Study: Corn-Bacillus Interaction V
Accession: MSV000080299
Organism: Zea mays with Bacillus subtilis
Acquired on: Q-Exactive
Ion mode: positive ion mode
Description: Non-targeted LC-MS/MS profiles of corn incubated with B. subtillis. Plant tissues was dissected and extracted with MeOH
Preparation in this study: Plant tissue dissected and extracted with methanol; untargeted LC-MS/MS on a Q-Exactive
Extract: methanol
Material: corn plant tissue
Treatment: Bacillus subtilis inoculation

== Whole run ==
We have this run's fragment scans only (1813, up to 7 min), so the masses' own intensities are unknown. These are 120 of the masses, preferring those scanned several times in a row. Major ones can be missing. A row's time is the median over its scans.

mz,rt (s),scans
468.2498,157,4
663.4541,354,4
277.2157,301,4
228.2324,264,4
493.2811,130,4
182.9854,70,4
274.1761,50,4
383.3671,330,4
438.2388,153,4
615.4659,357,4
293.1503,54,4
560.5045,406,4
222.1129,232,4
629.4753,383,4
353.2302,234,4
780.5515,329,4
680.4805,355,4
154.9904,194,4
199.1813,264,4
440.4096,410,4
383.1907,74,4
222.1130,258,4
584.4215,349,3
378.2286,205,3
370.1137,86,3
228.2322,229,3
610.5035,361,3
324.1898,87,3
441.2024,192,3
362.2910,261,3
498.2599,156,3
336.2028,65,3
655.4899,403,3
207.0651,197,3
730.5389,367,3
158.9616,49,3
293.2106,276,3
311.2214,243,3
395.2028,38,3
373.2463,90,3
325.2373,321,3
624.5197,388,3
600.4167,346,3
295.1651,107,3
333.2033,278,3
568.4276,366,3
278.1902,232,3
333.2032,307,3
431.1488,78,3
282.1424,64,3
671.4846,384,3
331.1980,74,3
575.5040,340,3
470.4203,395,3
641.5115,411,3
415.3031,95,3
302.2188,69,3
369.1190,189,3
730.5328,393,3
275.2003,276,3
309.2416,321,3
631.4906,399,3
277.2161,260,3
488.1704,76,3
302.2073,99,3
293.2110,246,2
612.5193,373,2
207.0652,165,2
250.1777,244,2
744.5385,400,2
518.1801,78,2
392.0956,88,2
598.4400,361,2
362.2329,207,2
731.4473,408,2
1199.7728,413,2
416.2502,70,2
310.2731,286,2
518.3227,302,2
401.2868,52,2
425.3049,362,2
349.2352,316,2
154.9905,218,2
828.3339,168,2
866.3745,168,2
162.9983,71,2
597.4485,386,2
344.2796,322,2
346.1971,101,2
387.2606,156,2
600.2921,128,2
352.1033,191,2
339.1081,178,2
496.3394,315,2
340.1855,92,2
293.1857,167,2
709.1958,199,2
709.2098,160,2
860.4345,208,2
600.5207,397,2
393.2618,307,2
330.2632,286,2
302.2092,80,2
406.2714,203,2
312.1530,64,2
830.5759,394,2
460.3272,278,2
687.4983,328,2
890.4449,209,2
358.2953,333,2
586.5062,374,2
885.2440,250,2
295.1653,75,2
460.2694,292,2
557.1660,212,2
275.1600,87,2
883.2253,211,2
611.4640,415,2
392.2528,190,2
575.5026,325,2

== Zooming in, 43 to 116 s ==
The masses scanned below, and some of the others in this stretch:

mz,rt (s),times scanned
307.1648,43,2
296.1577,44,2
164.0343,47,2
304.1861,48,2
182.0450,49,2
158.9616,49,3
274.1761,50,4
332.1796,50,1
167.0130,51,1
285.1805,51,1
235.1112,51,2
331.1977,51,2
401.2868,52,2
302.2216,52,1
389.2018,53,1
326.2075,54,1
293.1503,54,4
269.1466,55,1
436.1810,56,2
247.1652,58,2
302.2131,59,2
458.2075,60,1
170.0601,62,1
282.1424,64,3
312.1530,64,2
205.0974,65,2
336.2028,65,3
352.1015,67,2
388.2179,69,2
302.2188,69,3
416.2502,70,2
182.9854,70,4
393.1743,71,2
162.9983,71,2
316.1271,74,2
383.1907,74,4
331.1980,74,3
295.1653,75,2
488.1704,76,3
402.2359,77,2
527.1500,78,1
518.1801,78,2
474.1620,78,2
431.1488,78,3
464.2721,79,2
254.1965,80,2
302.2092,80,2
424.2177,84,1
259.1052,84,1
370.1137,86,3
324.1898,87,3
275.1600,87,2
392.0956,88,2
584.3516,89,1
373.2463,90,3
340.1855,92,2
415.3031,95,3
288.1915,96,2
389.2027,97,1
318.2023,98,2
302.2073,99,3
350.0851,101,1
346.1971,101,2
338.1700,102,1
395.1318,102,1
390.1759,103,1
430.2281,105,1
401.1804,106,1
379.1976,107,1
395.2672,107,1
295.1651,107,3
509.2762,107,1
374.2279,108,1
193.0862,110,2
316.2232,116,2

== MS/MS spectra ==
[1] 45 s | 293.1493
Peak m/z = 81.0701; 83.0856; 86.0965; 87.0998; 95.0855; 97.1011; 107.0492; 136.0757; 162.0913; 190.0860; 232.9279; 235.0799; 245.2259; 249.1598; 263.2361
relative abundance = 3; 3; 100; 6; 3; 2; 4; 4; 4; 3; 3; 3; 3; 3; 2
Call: Tentative composition C13H22N2NaO4+. Another ion of the same compound would help confirm this.
Assigned peaks: 86.0965: C5H12N+ | 107.0492: C7H7O+ (C6H15N2NaO3 lost) | 162.0913: C10H12NO+

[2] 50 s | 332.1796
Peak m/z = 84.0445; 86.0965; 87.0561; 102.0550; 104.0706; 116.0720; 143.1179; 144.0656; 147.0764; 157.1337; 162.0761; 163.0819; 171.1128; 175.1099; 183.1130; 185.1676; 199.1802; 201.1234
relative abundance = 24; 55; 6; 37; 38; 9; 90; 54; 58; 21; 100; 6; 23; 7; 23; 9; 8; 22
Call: Tentative composition C14H26N3O6+.
Assigned peaks: 84.0445: C4H6NO+ | 86.0965: C5H12N+ | 87.0561: C3H7N2O+ | 102.0550: C4H8NO2+ | 104.0706: C4H10NO2+ | 143.1179: C7H15N2O+ (C7H11NO5 lost) | 144.0656: C6H10NO3+ (C8H16N2O3 lost) | 147.0764: C5H11N2O3+ (C9H15NO3 lost) | 157.1337: C8H17N2O+ (C6H9NO5 lost) | 162.0761: C6H12NO4+ (C8H14N2O2 lost) | 171.1128: C8H15N2O2+ (C6H11NO4 lost) | 183.1130: C9H15N2O2+ (C5H11NO4 lost) | 199.1802: C11H23N2O+ (C3H3NO5 lost) | 201.1234: C9H17N2O3+ (C5H9NO3 lost)

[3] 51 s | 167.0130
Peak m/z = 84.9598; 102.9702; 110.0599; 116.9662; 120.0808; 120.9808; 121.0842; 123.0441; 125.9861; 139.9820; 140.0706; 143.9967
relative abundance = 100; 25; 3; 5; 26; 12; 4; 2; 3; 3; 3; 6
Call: Probably not a sample metabolite as such: calcium adduct ion, CaC5H7N2O2+.

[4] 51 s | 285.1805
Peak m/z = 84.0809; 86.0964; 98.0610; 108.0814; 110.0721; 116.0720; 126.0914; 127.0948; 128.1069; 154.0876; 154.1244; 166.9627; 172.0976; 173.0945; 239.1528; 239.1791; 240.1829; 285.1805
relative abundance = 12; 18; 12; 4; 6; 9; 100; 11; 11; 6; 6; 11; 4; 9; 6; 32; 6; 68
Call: C14H25N2O4+; most likely C14H24N2O4 as [M+H]+. No structure assigned. Likely class: Carboxylic acids and derivatives.
Assigned peaks: 84.0809: C5H10N+ | 86.0964: C5H12N+ (C9H13NO4 lost) | 98.0610: C5H8NO+ (C9H17NO3 lost) | 108.0814: C7H10N+ (C7H15NO4 lost) | 126.0914: C7H12NO+ (C7H13NO3 lost) | 128.1069: C7H14NO+ (C7H11NO3 lost) | 172.0976: C8H14NO3+ (C6H11NO lost) | 285.1805: precursor

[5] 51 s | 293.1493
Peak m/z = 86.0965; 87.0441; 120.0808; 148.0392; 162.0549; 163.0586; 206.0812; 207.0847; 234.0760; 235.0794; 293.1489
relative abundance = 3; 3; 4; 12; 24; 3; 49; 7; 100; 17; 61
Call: Tentative composition C15H21N2O4+.
Assigned peaks: 148.0392: C8H6NO2+ (C7H15NO2 lost) | 162.0549: C9H8NO2+ (C6H13NO2 lost) | 206.0812: C11H12NO3+ (C4H9NO lost) | 234.0760: C12H12NO4+ (C3H9N lost) | 293.1489: precursor

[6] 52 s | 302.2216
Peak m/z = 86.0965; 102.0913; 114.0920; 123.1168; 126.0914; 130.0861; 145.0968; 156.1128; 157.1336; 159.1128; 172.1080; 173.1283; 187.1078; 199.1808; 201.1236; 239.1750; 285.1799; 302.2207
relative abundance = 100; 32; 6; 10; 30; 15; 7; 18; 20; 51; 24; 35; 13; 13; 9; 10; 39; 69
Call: Fragments with one fitting formula: 156.1128 C7H14N3O+, 123.1168 C9H15+, 114.0920 C6H12NO+, 86.0965 C5H12N+. Often a marker: 86.0965 (leucine or isoleucine immonium); isomers are possible.

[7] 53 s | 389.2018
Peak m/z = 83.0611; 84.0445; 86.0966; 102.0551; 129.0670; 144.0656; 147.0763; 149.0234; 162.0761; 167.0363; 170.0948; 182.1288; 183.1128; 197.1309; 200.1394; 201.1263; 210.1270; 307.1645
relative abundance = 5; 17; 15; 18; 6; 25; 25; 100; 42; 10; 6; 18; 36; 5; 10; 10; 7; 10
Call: Fragments with one fitting formula: 147.0763 C5H11N2O3+, 144.0656 C6H10NO3+, 102.0551 C4H8NO2+, 86.0966 C5H12N+, 84.0445 C4H6NO+. Often a marker: 86.0966 (leucine or isoleucine immonium), 84.0445 (glutamate or glutamine fragment); isomers are possible.

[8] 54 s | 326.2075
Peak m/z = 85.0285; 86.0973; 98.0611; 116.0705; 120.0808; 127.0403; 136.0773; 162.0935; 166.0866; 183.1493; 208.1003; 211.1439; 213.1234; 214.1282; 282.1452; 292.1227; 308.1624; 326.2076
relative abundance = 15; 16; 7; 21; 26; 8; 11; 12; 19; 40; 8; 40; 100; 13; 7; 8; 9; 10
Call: Tentatively Ile-Pro-Pro, CCC(C)C(N)C(=O)N1CCCC1C(=O)N1CCCC1C(=O)O or a related isomer (C16H27N3O4, [M+H]+). Likely class: Polypeptides.
Assigned peaks: 85.0285: C4H5O2+ | 86.0973: C5H12N+ | 98.0611: C5H8NO+ | 116.0705: C5H10NO2+ | 120.0808: C8H10N+ | 166.0866: C9H12NO2+ (C7H16N2O2 lost) | 183.1493: C10H19N2O+ (C6H9NO3 lost) | 211.1439: C11H19N2O2+ (C5H9NO2 lost) | 213.1234: C10H17N2O3+ (C6H11NO lost) | 282.1452: C13H20N3O4+ (C3H8 lost) | 326.2076: precursor
Candidates for C16H27N3O4 [M+H]+, with the chance of each: Ile-Pro-Pro, CCC(C)C(N)C(=O)N1CCCC1C(=O)N1CCCC1C(=O)O (0.33) | Leu-Pro-Pro, CC(C)CC(N)C(=O)N1CCCC1C(=O)N1CCCC1C(=O)O (0.18) | other (0.49)

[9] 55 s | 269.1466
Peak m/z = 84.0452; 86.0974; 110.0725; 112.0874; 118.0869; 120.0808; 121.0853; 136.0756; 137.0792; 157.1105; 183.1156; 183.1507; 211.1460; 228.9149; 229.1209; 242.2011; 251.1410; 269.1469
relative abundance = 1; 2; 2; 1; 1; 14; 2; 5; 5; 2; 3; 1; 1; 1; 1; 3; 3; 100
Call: C11H22N2NaO4+; most likely C11H22N2O4 as [M+Na]+. No structure assigned. Likely class: Carboxylic acids and derivatives. Another ion of the same compound would help confirm this.
Assigned peaks: 84.0452: C4H6NO+ (C7H16NNaO3 lost) | 86.0974: C5H12N+ (C6H10NNaO4 lost) | 118.0869: C5H12NO2+ (C6H10NNaO2 lost) | 120.0808: C8H10N+ | 136.0756: C8H10NO+ | 269.1469: precursor

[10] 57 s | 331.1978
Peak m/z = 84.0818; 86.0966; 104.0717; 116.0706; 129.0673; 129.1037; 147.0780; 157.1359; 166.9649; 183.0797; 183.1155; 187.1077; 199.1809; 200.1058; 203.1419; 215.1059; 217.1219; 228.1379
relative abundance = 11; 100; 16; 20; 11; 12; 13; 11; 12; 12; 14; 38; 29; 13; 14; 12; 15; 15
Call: C14H27N4O5+; most likely C14H26N4O5 as [M+H]+. No structure assigned.
Assigned peaks: 84.0818: C5H10N+ | 86.0966: C5H12N+ | 116.0706: C5H10NO2+ | 147.0780: C8H9N3+• | 187.1077: C8H15N2O3+ (C6H12N2O2 lost) | 199.1809: C11H23N2O+ (C3H4N2O4 lost) | 203.1419: C12H17N3+• | 215.1059: C12H13N3O+• | 217.1219: C12H15N3O+• | 228.1379: C13H16N4+•

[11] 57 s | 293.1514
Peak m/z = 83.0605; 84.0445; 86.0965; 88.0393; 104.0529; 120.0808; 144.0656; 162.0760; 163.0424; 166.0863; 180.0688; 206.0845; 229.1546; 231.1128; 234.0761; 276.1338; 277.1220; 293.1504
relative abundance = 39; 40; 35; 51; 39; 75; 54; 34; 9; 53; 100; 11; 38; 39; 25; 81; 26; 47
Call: C12H25N2O4S+; most likely C12H24N2O4S as [M+H]+. No structure assigned. This scan alone may not settle the call.
Assigned peaks: 83.0605: C4H7N2+ | 84.0445: C4H6NO+ | 86.0965: C5H12N+ | 88.0393: C3H6NO2+ | 104.0529: C4H10NS+ (C8H15NO4 lost) | 120.0808: C8H10N+ | 144.0656: C6H10NO3+ (C6H15NOS lost) | 162.0760: C6H12NO4+ (C6H13NS lost) | 163.0424: C6H11O3S+ (C6H14N2O lost) | 166.0863: C9H12NO2+ | 180.0688: C6H14NO3S+ (C6H11NO lost) | 206.0845: C8H16NO3S+ (C4H9NO lost) | 229.1546: C11H21N2O3+ (CH4OS lost) | 277.1220: C11H21N2O4S+ (CH4 lost) | 293.1504: precursor

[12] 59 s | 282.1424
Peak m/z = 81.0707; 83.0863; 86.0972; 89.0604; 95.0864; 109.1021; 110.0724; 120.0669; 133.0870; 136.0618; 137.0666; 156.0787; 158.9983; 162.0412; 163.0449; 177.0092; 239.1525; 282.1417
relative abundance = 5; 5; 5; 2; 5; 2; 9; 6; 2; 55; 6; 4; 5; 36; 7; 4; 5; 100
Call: Fragments with one fitting formula: 95.0864 C7H11+, 86.0972 C5H12N+, 83.0863 C6H11+, 81.0707 C6H9+.

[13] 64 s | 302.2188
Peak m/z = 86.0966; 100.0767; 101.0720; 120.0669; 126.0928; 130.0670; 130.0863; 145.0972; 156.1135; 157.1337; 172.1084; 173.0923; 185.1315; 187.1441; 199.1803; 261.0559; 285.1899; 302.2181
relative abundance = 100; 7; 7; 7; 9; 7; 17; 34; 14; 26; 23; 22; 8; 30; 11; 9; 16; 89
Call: Ranked ion formulas (unconfirmed): C13H28N5O3+, score 0.86. Top candidate: [M+H]+ of C13H27N5O3. Under C13H28N5O3+: fragments: 199.1803 C11H23N2O+, 187.1441 C9H19N2O2+, 173.0923 C7H13N2O3+, 172.1084 C7H14N3O2+, 157.1337 C8H17N2O+, 156.1135 C7H14N3O+, 145.0972 C6H13N2O2+, 130.0863 C6H12NO2+, 101.0720 C4H9N2O+, 100.0767 C5H10NO+, 86.0966 C5H12N+.

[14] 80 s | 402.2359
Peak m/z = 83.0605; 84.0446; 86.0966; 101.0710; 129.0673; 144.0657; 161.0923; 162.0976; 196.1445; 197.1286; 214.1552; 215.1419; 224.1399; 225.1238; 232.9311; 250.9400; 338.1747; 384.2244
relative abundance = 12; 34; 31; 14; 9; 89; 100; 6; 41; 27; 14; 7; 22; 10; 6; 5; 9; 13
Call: C17H32N5O6+; most likely C17H31N5O6 as [M+H]+. No structure assigned. Likely class: Polypeptides.
Assigned peaks: 83.0605: C4H7N2+ | 84.0446: C4H6NO+ | 86.0966: C5H12N+ | 101.0710: C4H9N2O+ | 144.0657: C6H10NO3+ | 161.0923: C6H13N2O3+ | 196.1445: C10H18N3O+ | 197.1286: C10H17N2O2+ | 214.1552: C10H20N3O2+ (C7H12N2O4 lost) | 224.1399: C11H18N3O2+ (C6H14N2O4 lost) | 225.1238: C11H17N2O3+ (C6H15N3O3 lost) | 384.2244: C17H30N5O5+ (H2O lost)
Candidates for C17H31N5O6 [M+H]+, with the chance of each: COC(=O)C(CCC(N)=O)NC(=O)C(CC(C)C)NC(=O)C(N)CCC(N)=O (in silico) (0.19) | other (0.81)

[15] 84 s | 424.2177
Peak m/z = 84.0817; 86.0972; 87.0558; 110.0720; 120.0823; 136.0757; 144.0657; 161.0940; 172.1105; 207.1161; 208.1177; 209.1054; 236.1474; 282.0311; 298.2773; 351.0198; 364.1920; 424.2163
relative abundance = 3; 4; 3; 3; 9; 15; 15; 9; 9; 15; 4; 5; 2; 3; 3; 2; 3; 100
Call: C17H31N5NaO6+; most likely C17H31N5O6 as [M+Na]+. No structure assigned. Likely class: Polypeptides. Another ion of the same compound would help confirm this.
Assigned peaks: 84.0817: C5H10N+ | 86.0972: C5H12N+ | 87.0558: C3H7N2O+ | 110.0720: C5H8N3+ | 136.0757: C8H10NO+ | 144.0657: C6H10NO3+ | 161.0940: C9H14NaO+ | 172.1105: C10H15NNa+ | 236.1474: C9H19N5NaO+ (C8H12O5 lost) | 424.2163: precursor

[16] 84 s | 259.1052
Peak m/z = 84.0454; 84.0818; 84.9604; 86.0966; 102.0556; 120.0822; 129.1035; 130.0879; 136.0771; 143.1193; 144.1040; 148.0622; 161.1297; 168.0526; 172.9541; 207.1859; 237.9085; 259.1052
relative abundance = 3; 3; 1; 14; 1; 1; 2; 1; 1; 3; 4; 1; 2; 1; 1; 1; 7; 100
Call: C12H16N2NaO3+; most likely C12H16N2O3 as [M+Na]+. No structure assigned. Likely class: Carboxylic acids and derivatives. Another ion of the same compound would help confirm this.
Assigned peaks: 84.0454: C4H6NO+ (C8H10NNaO2 lost) | 84.0818: C5H10N+ (C7H6NNaO3 lost) | 86.0966: C5H12N+ (C7H4NNaO3 lost) | 102.0556: C4H8NO2+ (C8H8NNaO lost) | 259.1052: precursor

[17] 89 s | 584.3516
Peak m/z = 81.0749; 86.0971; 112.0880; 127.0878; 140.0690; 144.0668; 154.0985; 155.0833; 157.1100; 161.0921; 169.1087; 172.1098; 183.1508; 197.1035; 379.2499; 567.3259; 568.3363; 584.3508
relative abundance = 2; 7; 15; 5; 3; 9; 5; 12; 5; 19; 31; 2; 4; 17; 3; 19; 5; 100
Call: Precursor loses NH3 to 567.3259. Fragments with one fitting formula: 86.0971 C5H12N+. Often a marker: 86.0971 (leucine or isoleucine immonium); isomers are possible. Ranked ion formulas (unconfirmed): C27H51N3NaO9+, score 0.10.

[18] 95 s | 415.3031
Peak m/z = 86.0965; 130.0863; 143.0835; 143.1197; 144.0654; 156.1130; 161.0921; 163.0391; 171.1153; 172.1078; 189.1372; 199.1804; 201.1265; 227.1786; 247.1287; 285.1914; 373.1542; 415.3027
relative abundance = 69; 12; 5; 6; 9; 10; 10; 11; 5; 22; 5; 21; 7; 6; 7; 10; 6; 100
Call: C19H39N6O4+; most likely C19H38N6O4 as [M+H]+. No structure assigned. Likely class: Polypeptides.
Assigned peaks: 86.0965: C5H12N+ | 130.0863: C6H12NO2+ | 144.0654: C6H10NO3+ | 156.1130: C7H14N3O+ | 161.0921: C6H13N2O3+ | 163.0391: C9H7O3+ | 172.1078: C7H14N3O2+ | 199.1804: C11H23N2O+ | 201.1265: C14H17O+ | 285.1914: C13H25N4O3+ (C6H14N2O lost) | 415.3027: precursor

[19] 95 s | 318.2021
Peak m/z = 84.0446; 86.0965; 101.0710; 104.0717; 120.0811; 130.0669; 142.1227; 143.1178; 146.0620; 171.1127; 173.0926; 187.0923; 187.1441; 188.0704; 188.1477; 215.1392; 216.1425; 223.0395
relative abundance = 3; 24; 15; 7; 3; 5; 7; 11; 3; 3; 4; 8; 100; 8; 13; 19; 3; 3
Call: C14H28N3O5+; most likely C14H27N3O5 as [M+H]+. No structure assigned.
Assigned peaks: 86.0965: C5H12N+ | 101.0710: C4H9N2O+ | 104.0717: C4H10NO2+ | 142.1227: C8H16NO+ (C6H12N2O4 lost) | 143.1178: C7H15N2O+ (C7H13NO4 lost) | 187.1441: C9H19N2O2+ (C5H9NO3 lost) | 215.1392: C10H19N2O3+ (C4H9NO2 lost)

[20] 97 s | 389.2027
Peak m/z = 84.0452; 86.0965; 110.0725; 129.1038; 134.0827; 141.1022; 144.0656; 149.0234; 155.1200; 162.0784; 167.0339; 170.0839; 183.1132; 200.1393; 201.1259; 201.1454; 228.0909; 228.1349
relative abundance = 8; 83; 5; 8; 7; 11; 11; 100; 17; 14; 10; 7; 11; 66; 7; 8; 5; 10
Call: C16H29N4O7+; most likely C16H28N4O7 as [M+H]+. No structure assigned.
Assigned peaks: 84.0452: C4H6NO+ | 86.0965: C5H12N+ | 141.1022: C7H13N2O+ | 144.0656: C6H10NO3+ | 149.0234: C8H5O3+ | 162.0784: C9H10N2O+• | 167.0339: C8H7O4+ | 183.1132: C9H15N2O2+ | 200.1393: C9H18N3O2+ (C7H11NO5 lost) | 228.1349: C10H18N3O3+ (C6H11NO4 lost)

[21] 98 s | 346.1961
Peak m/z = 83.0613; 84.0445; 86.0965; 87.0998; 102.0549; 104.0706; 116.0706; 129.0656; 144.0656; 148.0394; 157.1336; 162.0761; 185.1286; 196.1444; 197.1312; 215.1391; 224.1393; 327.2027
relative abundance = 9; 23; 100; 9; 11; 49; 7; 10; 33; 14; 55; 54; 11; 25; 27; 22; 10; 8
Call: C15H28N3O6+; most likely C15H27N3O6 as [M+H]+. No structure assigned.
Assigned peaks: 83.0613: C4H7N2+ | 84.0445: C4H6NO+ | 86.0965: C5H12N+ | 102.0549: C4H8NO2+ | 104.0706: C4H10NO2+ | 116.0706: C5H10NO2+ | 129.0656: C5H9N2O2+ | 144.0656: C6H10NO3+ | 148.0394: C8H6NO2+ | 157.1336: C8H17N2O+ (C7H11NO5 lost) | 162.0761: C6H12NO4+ (C9H16N2O2 lost) | 185.1286: C9H17N2O2+ (C6H11NO4 lost) | 196.1444: C10H18N3O+ (C5H10O5 lost) | 215.1391: C10H19N2O3+ (C5H9NO3 lost) | 224.1393: C11H18N3O2+ (C4H10O4 lost)

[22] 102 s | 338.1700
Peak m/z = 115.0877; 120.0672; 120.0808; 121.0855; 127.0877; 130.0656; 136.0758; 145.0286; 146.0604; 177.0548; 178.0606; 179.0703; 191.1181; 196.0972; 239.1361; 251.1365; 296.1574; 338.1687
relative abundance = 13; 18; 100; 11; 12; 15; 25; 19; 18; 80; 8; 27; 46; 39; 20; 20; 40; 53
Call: C16H24N3O5+; most likely C16H23N3O5 as [M+H]+. No structure assigned. Likely class: Polypeptides.
Assigned peaks: 115.0877: C5H11N2O+ | 120.0672: C7H8N2+• | 120.0808: C8H10N+ | 130.0656: C9H8N+ | 136.0758: C8H10NO+ | 145.0286: C9H5O2+ (C7H19N3O3 lost) | 146.0604: C9H8NO+ (C7H16N2O4 lost) | 177.0548: C10H9O3+ (C6H15N3O2 lost) | 179.0703: C10H11O3+ (C6H13N3O2 lost) | 191.1181: C11H15N2O+ (C5H9NO4 lost) | 196.0972: C10H14NO3+ (C6H10N2O2 lost) | 338.1687: precursor
Candidates for C16H23N3O5 [M+H]+, with the chance of each: Ala-Phe-Thr, CC(N)C(=O)NC(Cc1ccccc1)C(=O)NC(C(=O)O)C(C)O (0.08) | COC(=O)C(Cc1ccc(O)cc1)NC(=O)C(C)NC(=O)C(C)N (in silico) (0.05) | Phe-Ala-Thr, CC(NC(=O)C(N)Cc1ccccc1)C(=O)NC(C(=O)O)C(C)O (0.03) | other (0.84)

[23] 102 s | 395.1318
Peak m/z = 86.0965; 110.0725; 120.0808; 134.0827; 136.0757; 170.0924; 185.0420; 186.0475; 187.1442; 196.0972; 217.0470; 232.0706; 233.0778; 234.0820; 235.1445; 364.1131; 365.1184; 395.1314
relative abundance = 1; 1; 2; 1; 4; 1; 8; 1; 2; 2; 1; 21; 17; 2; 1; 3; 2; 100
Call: [M+Na]+ of C17H24O9. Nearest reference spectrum Syringin, O(C)c1cc(C=CCO)cc(OC)c1OC1OC(CO)C(O)C(O)C1O; the fit is partial, so an isomer is as likely. (Organooxygen compounds).
Assigned peaks: 185.0420: C6H10NaO5+ | 217.0470: C10H10NaO4+ (C7H14O5 lost) | 232.0706: C11H13NaO4+• | 233.0778: C11H14NaO4+ (C6H10O5 lost) | 364.1131: C16H21NaO8+• | 365.1184: C16H22NaO8+ (CH2O lost) | 395.1314: precursor

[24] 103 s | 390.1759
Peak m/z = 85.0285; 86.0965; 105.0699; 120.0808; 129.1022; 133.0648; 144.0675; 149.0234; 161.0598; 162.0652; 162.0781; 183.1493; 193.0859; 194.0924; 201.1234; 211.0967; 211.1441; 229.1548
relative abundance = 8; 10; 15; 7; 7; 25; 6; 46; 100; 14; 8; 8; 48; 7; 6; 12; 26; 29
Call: Elutes with scan 23, and together they fit one molecule, C17H24O9, as [M+Na]+ there and [M+NH4]+ here. That would make the ion C17H28NO9+.
Assigned peaks: 85.0285: C4H5O2+ | 105.0699: C8H9+ | 133.0648: C9H9O+ | 149.0234: C8H5O3+ | 161.0598: C10H9O2+ | 193.0859: C11H13O3+ (C6H15NO6 lost) | 211.0967: C11H15O4+ (C6H13NO5 lost)

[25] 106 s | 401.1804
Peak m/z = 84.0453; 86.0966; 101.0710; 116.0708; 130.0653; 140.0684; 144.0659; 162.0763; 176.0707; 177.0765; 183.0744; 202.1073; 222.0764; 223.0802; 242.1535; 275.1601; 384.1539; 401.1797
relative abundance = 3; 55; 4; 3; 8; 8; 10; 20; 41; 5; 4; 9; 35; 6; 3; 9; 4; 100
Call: C18H26N4NaO5+; most likely C18H26N4O5 as [M+Na]+. No structure assigned. Another ion of the same compound would help confirm this.
Assigned peaks: 84.0453: C4H6NO+ | 86.0966: C5H12N+ | 101.0710: C4H9N2O+ | 116.0708: C5H10NO2+ | 130.0653: C9H8N+ | 140.0684: C5H11NNaO2+ | 144.0659: C6H10NO3+ | 162.0763: C6H12NO4+ | 176.0707: C10H10NO2+ | 183.0744: C6H12N2NaO3+ | 202.1073: C9H16NO4+ (C9H10N3NaO lost) | 222.0764: C11H12NO4+ (C7H14N3NaO lost) | 242.1535: C16H20NO+ (C2H6N3NaO4 lost) | 384.1539: C18H23N3NaO5+ (NH3 lost) | 401.1797: precursor

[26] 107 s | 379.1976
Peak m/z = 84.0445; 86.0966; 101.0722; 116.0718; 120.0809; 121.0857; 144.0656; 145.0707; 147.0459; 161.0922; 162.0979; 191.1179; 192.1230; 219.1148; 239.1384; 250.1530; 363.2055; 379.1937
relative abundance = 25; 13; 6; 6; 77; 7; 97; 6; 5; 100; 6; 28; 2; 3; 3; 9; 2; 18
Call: Appears at about the same time as scan 25, and the two masses fit one molecule, C18H26N4O5, as [M+Na]+ there and [M+H]+ here. So this ion is probably C18H27N4O5+.
Assigned peaks: 84.0445: C4H6NO+ | 86.0966: C5H12N+ | 120.0809: C8H10N+ | 144.0656: C6H10NO3+ | 161.0922: C6H13N2O3+ | 191.1179: C11H15N2O+ (C7H12N2O4 lost) | 379.1937: precursor
Candidates for C18H26N4O5 [M+H]+, with the chance of each: COC(=O)C(CCC(N)=O)NC(=O)C(Cc1ccccc1)NC(=O)C(C)N (in silico) (0.14) | other (0.86)

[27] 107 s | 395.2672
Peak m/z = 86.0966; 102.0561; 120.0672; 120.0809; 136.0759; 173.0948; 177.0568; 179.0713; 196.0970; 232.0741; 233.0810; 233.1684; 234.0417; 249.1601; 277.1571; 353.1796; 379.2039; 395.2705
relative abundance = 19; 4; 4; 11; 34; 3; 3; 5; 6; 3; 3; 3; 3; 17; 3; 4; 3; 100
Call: Fragments with one fitting formula: 120.0809 C8H10N+, 86.0966 C5H12N+. Often a marker: 120.0809 (phenylalanine immonium), 86.0966 (leucine or isoleucine immonium); isomers are possible.

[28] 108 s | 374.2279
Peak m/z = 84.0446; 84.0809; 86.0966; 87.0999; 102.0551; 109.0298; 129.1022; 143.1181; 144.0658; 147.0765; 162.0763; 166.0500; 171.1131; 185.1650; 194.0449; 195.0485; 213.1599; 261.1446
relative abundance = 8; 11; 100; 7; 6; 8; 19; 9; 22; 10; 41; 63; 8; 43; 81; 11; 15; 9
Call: C17H32N3O6+; most likely C17H31N3O6 as [M+H]+. No structure assigned.
Assigned peaks: 84.0446: C4H6NO+ | 84.0809: C5H10N+ | 86.0966: C5H12N+ | 102.0551: C4H8NO2+ | 129.1022: C6H13N2O+ | 143.1181: C7H15N2O+ | 144.0658: C6H10NO3+ | 147.0765: C5H11N2O3+ | 162.0763: C6H12NO4+ | 166.0500: C8H8NO3+ | 171.1131: C8H15N2O2+ | 185.1650: C10H21N2O+ (C7H11NO5 lost) | 194.0449: C9H8NO4+ | 213.1599: C11H21N2O2+ (C6H11NO4 lost) | 261.1446: C11H21N2O5+ (C6H11NO lost)

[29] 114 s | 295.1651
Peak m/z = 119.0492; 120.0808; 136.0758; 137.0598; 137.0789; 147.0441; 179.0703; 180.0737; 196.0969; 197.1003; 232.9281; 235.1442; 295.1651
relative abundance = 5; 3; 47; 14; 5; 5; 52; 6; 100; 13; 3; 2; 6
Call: C15H23N2O4+; most likely C15H22N2O4 as [M+H]+. No structure assigned. Likely class: Carboxylic acids and derivatives.
Assigned peaks: 119.0492: C8H7O+ (C7H16N2O3 lost) | 136.0758: C8H10NO+ (C7H13NO3 lost) | 137.0598: C8H9O2+ (C7H14N2O2 lost) | 147.0441: C9H7O2+ (C6H16N2O2 lost) | 179.0703: C10H11O3+ (C5H12N2O lost) | 196.0969: C10H14NO3+ (C5H9NO lost) | 295.1651: precursor
Candidates for C15H22N2O4 [M+H]+, with the chance of each: COC(=O)C(Cc1ccc(O)cc1)NC(=O)C(N)C(C)C (0.18) | other (0.82)

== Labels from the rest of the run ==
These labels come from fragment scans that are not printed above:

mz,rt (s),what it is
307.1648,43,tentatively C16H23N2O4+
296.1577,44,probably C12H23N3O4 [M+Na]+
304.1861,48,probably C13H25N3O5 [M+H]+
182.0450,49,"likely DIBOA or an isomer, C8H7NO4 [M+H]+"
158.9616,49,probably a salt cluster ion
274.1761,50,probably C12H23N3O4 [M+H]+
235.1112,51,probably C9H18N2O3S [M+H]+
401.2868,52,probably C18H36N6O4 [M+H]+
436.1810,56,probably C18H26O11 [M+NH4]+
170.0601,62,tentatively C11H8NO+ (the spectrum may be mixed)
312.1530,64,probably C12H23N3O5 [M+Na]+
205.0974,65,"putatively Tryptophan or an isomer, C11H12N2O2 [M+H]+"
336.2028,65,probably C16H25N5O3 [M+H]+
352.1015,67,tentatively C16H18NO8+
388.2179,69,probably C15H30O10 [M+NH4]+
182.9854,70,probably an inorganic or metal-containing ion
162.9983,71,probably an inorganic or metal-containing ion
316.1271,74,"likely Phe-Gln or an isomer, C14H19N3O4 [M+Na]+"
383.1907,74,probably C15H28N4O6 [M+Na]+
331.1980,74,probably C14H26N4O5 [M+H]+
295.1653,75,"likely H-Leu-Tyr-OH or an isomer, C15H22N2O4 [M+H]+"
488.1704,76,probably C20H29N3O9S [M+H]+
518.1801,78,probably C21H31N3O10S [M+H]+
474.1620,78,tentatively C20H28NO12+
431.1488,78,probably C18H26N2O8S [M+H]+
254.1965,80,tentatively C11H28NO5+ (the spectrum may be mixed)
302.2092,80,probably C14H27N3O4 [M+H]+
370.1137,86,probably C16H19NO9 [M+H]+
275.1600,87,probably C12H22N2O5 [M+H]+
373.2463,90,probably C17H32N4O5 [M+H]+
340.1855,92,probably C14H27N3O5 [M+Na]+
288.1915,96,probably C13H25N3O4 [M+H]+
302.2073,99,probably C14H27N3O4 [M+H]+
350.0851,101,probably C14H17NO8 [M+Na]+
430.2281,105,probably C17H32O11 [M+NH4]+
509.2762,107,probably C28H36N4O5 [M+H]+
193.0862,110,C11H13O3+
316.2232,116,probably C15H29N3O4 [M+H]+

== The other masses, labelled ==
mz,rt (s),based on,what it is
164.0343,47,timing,probably [M+H-H2O]+ of the molecule that gives 182.0450 (likely DIBOA or an isomer)
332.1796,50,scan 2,tentatively C14H26N3O6+
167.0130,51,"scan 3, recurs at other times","probably a calcium adduct ion (perhaps background, or a peak's tail)"
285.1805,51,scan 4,probably C14H24N2O4 [M+H]+
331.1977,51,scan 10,probably C14H26N4O5 [M+H]+
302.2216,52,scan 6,not assigned
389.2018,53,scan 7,not assigned
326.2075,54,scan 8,"tentatively Ile-Pro-Pro or an isomer, C16H27N3O4 [M+H]+"
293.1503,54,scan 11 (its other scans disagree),probably C12H24N2O4S [M+H]+
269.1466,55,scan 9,probably C11H22N2O4 [M+Na]+
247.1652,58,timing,probably [M+H]+ of the molecule that gives 269.1466 (C11H22N2O4)
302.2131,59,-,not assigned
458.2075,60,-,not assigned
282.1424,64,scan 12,not assigned
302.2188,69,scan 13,not assigned
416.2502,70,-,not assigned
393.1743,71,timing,probably [M+Na]+ of the molecule that gives 388.2179 (C15H30O10)
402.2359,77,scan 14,probably C17H31N5O6 [M+H]+
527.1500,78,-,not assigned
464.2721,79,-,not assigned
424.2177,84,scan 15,probably C17H31N5O6 [M+Na]+
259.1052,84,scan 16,probably C12H16N2O3 [M+Na]+
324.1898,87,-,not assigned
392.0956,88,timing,probably [M+Na]+ of the molecule that gives 370.1137 (C16H19NO9)
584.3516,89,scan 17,not assigned
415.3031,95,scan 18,probably C19H38N6O4 [M+H]+
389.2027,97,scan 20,probably C16H28N4O7 [M+H]+
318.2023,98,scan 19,probably C14H27N3O5 [M+H]+
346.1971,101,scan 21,probably C15H27N3O6 [M+H]+
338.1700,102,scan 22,probably C16H23N3O5 [M+H]+
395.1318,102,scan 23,"tentatively Syringin or an isomer, C17H24O9 [M+Na]+"
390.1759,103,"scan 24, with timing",probably [M+NH4]+ of the molecule that gives 395.1318 (tentatively Syringin or an isomer)
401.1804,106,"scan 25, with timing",probably [M+Na]+ of the molecule that gives 379.1976 (C18H26N4O5)
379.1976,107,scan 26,probably C18H26N4O5 [M+H]+
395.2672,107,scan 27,not assigned
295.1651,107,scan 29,probably C15H22N2O4 [M+H]+
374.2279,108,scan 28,probably C17H31N3O6 [M+H]+

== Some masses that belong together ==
- At 49 s, 2 masses probably come from one molecule, likely DIBOA or an isomer (C8H7NO4): 182.0450 [M+H]+ and 164.0343 [M+H-H2O]+.
- At 55 s, 2 masses probably come from one molecule, C11H22N2O4: 269.1466 [M+Na]+ and 247.1652 [M+H]+.
- At 69 s, 2 masses probably come from one molecule, C15H30O10: 388.2179 [M+NH4]+ and 393.1743 [M+Na]+.
- At 86 s, 2 masses probably come from one molecule, C16H19NO9: 370.1137 [M+H]+ and 392.0956 [M+Na]+.
- At 102 s, 2 masses probably come from one molecule, tentatively Syringin or an isomer (C17H24O9): 395.1318 [M+Na]+ and 390.1759 [M+NH4]+.
- At 107 s, 2 masses probably come from one molecule, C18H26N4O5: 379.1976 [M+H]+ and 401.1804 [M+Na]+.